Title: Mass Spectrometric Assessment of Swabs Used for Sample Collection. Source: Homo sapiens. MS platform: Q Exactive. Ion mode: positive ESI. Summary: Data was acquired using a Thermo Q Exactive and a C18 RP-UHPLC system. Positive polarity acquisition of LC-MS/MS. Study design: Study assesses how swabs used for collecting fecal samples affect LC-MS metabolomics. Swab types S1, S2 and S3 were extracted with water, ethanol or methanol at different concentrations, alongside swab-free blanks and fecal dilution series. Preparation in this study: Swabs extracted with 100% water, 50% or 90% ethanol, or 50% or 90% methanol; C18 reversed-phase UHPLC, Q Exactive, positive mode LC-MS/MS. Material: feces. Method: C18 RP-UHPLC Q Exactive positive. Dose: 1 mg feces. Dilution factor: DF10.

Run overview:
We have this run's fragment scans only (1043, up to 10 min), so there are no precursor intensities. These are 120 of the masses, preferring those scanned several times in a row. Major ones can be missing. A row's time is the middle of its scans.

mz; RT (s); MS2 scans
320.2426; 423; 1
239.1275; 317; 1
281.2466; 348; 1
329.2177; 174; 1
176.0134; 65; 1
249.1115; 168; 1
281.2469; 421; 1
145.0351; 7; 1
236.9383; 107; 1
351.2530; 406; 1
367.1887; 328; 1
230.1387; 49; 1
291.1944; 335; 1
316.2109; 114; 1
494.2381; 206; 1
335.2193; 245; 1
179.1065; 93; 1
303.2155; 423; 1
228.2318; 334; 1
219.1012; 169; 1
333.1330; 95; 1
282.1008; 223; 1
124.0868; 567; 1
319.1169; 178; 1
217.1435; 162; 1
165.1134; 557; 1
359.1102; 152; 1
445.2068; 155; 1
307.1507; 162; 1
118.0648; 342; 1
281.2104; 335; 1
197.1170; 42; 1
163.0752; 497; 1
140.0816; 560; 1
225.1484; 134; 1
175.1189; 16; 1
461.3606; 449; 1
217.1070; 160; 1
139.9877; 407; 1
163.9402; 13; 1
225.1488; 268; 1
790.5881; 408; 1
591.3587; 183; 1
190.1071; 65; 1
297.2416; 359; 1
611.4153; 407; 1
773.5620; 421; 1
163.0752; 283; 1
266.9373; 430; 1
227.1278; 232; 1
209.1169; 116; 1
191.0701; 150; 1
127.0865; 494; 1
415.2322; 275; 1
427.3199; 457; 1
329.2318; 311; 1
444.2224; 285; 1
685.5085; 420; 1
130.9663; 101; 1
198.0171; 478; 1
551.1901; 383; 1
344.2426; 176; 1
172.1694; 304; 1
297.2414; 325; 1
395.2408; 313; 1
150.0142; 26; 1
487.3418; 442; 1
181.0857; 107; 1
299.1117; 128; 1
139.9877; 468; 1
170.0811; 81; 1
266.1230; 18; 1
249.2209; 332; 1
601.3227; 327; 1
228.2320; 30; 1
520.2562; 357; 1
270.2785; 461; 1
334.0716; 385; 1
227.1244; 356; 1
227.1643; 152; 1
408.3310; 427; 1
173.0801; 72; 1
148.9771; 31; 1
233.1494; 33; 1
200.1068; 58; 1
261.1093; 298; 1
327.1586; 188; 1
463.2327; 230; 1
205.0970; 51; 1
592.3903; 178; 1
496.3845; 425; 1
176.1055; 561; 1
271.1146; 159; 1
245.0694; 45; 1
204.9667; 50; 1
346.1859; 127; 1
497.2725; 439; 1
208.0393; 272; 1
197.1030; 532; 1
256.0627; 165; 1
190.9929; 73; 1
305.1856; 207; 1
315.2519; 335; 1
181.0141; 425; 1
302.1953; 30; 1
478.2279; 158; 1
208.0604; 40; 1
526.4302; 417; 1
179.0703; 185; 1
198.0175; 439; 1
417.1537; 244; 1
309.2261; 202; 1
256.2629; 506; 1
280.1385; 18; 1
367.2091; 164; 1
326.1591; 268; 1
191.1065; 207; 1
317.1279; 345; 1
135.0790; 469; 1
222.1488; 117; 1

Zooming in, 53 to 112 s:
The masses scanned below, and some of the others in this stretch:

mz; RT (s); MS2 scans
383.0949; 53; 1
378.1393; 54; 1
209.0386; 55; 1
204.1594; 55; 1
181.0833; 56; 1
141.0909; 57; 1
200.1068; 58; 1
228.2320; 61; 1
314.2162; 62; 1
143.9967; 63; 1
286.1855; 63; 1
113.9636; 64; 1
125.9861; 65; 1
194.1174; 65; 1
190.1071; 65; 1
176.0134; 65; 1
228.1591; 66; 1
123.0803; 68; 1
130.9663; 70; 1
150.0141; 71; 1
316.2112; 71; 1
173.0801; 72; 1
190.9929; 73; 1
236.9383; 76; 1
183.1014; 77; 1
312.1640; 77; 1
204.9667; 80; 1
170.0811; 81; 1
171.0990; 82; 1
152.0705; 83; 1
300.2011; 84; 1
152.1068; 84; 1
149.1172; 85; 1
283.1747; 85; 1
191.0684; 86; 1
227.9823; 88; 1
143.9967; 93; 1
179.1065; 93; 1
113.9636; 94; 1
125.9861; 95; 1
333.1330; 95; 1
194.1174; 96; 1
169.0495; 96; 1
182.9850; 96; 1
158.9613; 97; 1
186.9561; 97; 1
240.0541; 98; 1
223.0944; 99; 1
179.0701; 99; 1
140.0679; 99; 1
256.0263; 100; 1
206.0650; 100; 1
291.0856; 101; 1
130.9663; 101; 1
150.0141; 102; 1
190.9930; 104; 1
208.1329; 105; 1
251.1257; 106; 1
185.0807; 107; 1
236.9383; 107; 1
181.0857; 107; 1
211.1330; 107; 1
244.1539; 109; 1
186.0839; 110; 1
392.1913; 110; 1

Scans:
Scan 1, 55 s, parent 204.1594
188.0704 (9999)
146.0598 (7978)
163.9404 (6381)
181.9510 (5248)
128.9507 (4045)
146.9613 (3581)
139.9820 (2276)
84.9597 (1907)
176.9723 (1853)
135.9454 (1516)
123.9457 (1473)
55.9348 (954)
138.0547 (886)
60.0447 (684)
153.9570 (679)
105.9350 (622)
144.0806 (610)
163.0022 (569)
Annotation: Low-mass fragments fit 60.0447 C2H6NO+. Formula: undetermined. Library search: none.

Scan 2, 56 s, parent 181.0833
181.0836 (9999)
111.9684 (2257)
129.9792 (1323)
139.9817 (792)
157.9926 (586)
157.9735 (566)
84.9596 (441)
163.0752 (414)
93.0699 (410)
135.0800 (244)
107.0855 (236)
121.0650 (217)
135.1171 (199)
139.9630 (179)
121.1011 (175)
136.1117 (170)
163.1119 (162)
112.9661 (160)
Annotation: Composition C8H14NaO3+; not identified further. This ion alone may not settle the call.

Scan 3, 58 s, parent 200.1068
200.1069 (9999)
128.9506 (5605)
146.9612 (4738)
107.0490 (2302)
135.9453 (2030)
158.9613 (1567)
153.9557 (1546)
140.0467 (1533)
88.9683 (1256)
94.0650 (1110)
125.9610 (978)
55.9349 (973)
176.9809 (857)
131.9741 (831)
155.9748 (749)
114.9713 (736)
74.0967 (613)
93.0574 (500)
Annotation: Reads as inorganic or metal-containing ion. Estimated probability 0.80.

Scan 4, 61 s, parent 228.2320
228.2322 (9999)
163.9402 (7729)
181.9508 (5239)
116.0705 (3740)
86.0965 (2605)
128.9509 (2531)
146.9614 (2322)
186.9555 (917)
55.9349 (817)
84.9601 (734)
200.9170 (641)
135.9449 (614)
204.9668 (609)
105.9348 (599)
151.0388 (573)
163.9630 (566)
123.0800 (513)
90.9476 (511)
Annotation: C14H30NO+; most likely C14H30NO as [M]+. No structure assigned. Much of the strong signal is not assigned to this ion.

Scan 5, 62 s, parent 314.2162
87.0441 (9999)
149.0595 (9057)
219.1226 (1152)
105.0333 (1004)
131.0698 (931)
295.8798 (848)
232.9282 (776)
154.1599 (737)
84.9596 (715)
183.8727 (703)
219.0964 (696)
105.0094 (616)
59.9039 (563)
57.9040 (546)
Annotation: Low-mass fragments fit 154.1599 C10H20N+, 87.0441 C4H7O2+. Formula: undetermined. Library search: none.

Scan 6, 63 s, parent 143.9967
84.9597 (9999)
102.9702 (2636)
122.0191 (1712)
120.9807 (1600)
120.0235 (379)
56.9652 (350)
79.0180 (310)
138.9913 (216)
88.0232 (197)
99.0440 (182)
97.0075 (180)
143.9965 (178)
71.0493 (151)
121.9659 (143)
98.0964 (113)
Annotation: Reads as inorganic or metal-containing ion. Estimated probability 0.80.

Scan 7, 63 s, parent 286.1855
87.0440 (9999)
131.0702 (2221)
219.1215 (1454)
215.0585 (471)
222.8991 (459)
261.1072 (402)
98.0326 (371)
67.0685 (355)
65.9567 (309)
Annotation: Ion formula probably C11H28NO7+. Estimated probability 0.71.
Peak assignments: 87.0440 C4H7O2+; 131.0702 C6H11O3+; 219.1215 C10H19O5+
Structure candidates for C11H24O7 [M+NH4]+, most likely first: COC(O)COCCOCCOCCOCCO, p=15%; something else, p=85%

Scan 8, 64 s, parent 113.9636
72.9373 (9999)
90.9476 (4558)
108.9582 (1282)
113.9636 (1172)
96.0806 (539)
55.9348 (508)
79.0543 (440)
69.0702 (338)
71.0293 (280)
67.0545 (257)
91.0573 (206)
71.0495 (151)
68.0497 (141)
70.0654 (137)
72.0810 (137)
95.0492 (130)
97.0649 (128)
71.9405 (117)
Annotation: Probably not a sample metabolite as such: iron adduct ion, FeC2H4NO+. Estimated probability 0.97.

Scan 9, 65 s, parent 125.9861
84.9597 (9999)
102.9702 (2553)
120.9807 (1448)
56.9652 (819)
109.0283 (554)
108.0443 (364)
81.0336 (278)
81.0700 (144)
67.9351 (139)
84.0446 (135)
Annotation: Probably not a sample metabolite as such: calcium adduct ion, CaC3H4NO2+. Estimated probability 0.65.

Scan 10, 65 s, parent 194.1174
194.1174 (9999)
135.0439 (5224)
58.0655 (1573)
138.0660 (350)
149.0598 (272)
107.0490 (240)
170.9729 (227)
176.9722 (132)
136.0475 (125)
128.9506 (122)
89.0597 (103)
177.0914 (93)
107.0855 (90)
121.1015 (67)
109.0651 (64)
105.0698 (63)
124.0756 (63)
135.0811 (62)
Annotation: [M]+ of C11H16NO2; a weak lead is (4-carboxyphenyl)methyl-trimethylazanium, C[N+](C)(C)Cc1ccc(C(=O)O)cc1 or something close to it. Estimated probability 0.52.
Peak assignments: 58.0655 C3H8N+ (loss of C8H8O2); 107.0490 C7H7O+ (loss of C4H9NO); 135.0439 C8H7O2+ (loss of C3H9N); 149.0598 C9H9O2+ (loss of C2H7N); 194.1174 C11H16NO2+ precursor
Structure candidates for C11H16NO2 [M]+, most likely first: (4-carboxyphenyl)methyl-trimethylazanium, C[N+](C)(C)Cc1ccc(C(=O)O)cc1, p=34%; (3-carboxyphenyl)methyl-trimethylazanium, C[N+](C)(C)Cc1cccc(C(=O)O)c1, p=6%; something else, p=60%

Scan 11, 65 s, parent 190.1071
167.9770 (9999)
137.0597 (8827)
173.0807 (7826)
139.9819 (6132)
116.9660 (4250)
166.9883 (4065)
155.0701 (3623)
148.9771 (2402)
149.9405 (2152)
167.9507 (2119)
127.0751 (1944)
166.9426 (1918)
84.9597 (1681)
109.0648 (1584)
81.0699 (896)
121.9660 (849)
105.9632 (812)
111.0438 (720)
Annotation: C8H16NO4+; most likely C8H12O4 as [M+NH4]+. No structure assigned. Much of the strong signal is not assigned to this ion.

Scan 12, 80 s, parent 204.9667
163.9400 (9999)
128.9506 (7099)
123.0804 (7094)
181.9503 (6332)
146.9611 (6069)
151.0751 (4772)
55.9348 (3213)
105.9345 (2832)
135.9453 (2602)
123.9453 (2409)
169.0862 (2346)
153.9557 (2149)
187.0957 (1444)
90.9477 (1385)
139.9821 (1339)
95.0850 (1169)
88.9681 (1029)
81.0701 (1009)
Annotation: Reads as inorganic or metal-containing ion. Estimated probability 0.80.

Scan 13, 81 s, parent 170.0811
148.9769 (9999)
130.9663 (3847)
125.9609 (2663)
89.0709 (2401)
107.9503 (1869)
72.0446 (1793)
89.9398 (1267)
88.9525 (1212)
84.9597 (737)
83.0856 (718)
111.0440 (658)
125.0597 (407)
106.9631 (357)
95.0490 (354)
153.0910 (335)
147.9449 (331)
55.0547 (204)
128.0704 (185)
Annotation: Ion formula probably C8H12NO3+. This ion alone may not settle the call. Much of the strong signal is not assigned to this ion.

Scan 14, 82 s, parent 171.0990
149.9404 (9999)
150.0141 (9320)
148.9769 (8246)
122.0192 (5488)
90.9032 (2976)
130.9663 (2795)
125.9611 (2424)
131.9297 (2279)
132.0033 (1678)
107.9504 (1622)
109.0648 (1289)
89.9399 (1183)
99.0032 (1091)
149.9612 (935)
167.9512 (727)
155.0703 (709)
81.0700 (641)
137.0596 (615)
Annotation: Composition C7H16NaO3+; not identified further. This ion alone may not settle the call. Much of the strong signal is not assigned to this ion.

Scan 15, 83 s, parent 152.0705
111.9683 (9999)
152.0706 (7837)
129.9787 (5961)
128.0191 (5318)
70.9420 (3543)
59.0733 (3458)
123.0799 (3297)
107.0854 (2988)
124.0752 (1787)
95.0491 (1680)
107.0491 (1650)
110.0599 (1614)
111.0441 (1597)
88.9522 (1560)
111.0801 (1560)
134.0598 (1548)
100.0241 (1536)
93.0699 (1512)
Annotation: C8H10NO2+; most likely C8H9NO2 as [M+H]+. No structure assigned.

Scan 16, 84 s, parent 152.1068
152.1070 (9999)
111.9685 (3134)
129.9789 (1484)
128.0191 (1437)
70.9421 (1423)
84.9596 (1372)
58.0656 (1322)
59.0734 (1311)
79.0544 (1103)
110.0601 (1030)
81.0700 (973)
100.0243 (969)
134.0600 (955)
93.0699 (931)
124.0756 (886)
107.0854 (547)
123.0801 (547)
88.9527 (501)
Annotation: Ion formula probably C9H14NO+. A better scan would help confirm this.

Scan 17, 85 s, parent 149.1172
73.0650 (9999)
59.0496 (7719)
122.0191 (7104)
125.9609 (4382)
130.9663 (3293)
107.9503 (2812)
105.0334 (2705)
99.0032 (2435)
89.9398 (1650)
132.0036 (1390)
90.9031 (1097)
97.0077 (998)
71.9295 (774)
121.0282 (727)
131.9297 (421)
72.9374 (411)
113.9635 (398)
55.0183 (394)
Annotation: C7H17O3+; most likely C7H16O3 as [M+H]+. No structure assigned.

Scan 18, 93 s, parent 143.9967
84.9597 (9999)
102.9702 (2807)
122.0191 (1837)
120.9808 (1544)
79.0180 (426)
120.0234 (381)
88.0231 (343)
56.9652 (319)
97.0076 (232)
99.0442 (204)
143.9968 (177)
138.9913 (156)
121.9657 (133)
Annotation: Reads as inorganic or metal-containing ion. Estimated probability 0.80.

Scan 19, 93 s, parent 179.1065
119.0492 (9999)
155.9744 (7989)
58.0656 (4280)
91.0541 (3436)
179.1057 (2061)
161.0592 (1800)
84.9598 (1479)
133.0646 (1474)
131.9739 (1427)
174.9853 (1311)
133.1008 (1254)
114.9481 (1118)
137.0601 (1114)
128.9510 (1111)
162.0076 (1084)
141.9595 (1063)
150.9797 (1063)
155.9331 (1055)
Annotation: C11H15O2+; most likely C11H14O2 as [M+H]+. No structure assigned.

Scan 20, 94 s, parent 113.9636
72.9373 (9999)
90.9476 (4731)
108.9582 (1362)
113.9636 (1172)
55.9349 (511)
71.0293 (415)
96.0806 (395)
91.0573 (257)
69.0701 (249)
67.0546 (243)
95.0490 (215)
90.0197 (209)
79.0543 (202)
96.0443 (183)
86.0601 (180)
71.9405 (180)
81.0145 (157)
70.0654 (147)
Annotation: Probably not a sample metabolite as such: iron adduct ion, FeC2H4NO+. Estimated probability 0.97.

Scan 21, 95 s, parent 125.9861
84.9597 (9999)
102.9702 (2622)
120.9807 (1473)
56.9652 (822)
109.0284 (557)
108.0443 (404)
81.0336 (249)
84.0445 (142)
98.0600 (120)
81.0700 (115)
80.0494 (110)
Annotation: Probably not a sample metabolite as such: calcium adduct ion, CaC3H4NO2+. Estimated probability 0.65.

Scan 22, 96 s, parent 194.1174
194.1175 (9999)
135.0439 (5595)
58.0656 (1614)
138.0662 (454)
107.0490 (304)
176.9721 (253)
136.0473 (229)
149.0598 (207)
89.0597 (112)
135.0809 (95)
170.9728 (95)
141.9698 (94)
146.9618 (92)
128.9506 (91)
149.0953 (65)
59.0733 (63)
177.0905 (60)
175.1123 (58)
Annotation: [M]+ of C11H16NO2; a weak lead is (4-carboxyphenyl)methyl-trimethylazanium, C[N+](C)(C)Cc1ccc(C(=O)O)cc1 or something close to it. Estimated probability 0.52.
Peak assignments: 58.0656 C3H8N+ (loss of C8H8O2); 107.0490 C7H7O+ (loss of C4H9NO); 135.0439 C8H7O2+ (loss of C3H9N); 194.1175 C11H16NO2+ precursor
Structure candidates for C11H16NO2 [M]+, most likely first: (4-carboxyphenyl)methyl-trimethylazanium, C[N+](C)(C)Cc1ccc(C(=O)O)cc1, p=34%; (3-carboxyphenyl)methyl-trimethylazanium, C[N+](C)(C)Cc1cccc(C(=O)O)c1, p=6%; something else, p=60%

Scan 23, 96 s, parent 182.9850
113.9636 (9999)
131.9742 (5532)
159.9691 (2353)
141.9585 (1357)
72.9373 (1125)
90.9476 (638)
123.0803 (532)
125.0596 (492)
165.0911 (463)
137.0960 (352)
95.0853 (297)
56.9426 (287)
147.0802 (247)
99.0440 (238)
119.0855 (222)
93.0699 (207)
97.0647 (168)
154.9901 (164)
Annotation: Reads as inorganic or metal-containing ion. Estimated probability 0.80.

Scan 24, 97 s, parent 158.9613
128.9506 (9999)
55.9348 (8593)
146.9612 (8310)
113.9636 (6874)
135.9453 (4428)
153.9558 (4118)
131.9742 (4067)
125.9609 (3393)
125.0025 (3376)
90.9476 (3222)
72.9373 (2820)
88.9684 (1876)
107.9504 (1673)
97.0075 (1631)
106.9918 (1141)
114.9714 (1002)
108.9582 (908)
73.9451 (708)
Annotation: Reads as salt cluster ion. Estimated probability 0.80.

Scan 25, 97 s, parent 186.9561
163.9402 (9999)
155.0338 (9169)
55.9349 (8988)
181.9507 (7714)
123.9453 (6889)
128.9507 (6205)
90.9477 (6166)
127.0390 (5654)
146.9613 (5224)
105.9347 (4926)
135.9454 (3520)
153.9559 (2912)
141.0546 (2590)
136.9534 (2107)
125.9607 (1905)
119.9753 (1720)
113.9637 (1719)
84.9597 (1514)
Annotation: Reads as inorganic or metal-containing ion. Estimated probability 0.80.

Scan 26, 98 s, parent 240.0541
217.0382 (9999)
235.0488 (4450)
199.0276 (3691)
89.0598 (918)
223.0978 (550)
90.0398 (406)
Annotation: Reads as metal adduct ion. Estimated probability 0.58.

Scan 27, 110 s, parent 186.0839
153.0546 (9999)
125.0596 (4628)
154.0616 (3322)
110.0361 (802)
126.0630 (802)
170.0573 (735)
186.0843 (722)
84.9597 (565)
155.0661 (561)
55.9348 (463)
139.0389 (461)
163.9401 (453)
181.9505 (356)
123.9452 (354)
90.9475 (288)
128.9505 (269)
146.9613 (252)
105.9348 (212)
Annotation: C9H13O4+; most likely C9H12O4 as [M+H]+. No structure assigned. The selected precursor is its M+1 isotope peak. Estimated probability 0.92.

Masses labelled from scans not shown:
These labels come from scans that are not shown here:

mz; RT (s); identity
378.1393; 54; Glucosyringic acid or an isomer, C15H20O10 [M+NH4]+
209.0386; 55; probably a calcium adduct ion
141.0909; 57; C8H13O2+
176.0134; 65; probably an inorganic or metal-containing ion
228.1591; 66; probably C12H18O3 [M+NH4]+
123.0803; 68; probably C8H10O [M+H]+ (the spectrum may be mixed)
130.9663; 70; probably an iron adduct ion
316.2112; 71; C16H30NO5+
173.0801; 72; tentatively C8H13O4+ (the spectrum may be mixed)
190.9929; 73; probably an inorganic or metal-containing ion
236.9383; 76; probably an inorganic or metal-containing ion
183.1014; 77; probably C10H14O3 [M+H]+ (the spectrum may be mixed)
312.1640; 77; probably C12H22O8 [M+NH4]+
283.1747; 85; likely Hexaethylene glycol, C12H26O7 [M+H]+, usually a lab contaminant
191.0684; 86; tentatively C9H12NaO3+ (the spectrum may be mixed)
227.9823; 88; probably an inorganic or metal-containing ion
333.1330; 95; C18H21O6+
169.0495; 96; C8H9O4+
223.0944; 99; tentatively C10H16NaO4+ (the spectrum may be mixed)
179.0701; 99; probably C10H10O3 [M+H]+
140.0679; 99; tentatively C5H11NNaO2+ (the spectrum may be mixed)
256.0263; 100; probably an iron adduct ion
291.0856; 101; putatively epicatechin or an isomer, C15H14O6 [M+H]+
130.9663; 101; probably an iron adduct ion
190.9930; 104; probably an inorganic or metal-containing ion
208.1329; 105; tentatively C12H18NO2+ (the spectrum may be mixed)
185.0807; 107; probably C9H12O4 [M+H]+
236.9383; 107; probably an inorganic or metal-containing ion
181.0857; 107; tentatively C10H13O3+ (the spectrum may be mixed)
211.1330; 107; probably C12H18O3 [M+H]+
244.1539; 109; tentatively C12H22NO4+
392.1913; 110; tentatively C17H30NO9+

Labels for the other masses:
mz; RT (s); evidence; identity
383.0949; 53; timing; probably [M+Na]+ of the molecule that gives 378.1393 (Glucosyringic acid or an isomer)
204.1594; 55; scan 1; unknown
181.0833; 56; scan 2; probably C8H14NaO3+
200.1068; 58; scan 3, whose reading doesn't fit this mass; unknown
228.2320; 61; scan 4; probably C14H30NO [M]+ (the spectrum may be mixed)
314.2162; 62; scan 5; unknown
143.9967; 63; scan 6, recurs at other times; probably an inorganic or metal-containing ion (perhaps background, or a peak's tail)
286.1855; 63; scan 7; tentatively C11H28NO7+
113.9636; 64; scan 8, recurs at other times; probably an iron adduct ion (perhaps background, or a peak's tail)
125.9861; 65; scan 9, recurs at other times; probably a calcium adduct ion (perhaps background, or a peak's tail)
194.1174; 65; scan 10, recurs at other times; tentatively (4-carboxyphenyl)methyl-trimethylazanium or an isomer, C11H16NO2 [M]+, usually a lab contaminant (perhaps background, or a peak's tail)
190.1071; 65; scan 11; probably C8H12O4 [M+NH4]+ (the spectrum may be mixed)
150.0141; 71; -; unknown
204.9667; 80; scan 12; probably an inorganic or metal-containing ion
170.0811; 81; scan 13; tentatively C8H12NO3+ (the spectrum may be mixed)
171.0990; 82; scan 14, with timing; probably [M+Na]+ of the molecule that gives 149.1172 (C7H16O3)
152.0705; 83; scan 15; probably C8H9NO2 [M+H]+
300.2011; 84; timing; probably [M+NH4]+ of the molecule that gives 283.1747 (likely Hexaethylene glycol), usually a lab contaminant
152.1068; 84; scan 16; tentatively C9H14NO+
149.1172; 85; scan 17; probably C7H16O3 [M+H]+
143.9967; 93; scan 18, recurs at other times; probably an inorganic or metal-containing ion (perhaps background, or a peak's tail)
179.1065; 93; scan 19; probably C11H14O2 [M+H]+
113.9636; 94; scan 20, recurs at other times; probably an iron adduct ion (perhaps background, or a peak's tail)
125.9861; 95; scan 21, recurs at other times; probably a calcium adduct ion (perhaps background, or a peak's tail)
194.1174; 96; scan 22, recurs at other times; tentatively (4-carboxyphenyl)methyl-trimethylazanium or an isomer, C11H16NO2 [M]+, usually a lab contaminant (perhaps background, or a peak's tail)
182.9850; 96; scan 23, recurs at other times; probably an inorganic or metal-containing ion (perhaps background, or a peak's tail)
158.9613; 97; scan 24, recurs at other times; probably a salt cluster ion (perhaps background, or a peak's tail)
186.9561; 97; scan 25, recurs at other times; probably an inorganic or metal-containing ion (perhaps background, or a peak's tail)
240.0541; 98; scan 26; probably a metal adduct ion
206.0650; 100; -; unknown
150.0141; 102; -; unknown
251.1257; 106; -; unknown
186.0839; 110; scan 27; perhaps an isotope peak of C9H13O4+

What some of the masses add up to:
- At 54 s, 2 masses probably come from one molecule, Glucosyringic acid or an isomer (C15H20O10): 378.1393 [M+NH4]+ and 383.0949 [M+Na]+.
- At 85 s, 2 masses probably come from one molecule, C7H16O3: 149.1172 [M+H]+ and 171.0990 [M+Na]+.
- At 85 s, 2 masses probably come from one molecule, likely Hexaethylene glycol (C12H26O7), usually a lab contaminant: 283.1747 [M+H]+ and 300.2011 [M+NH4]+.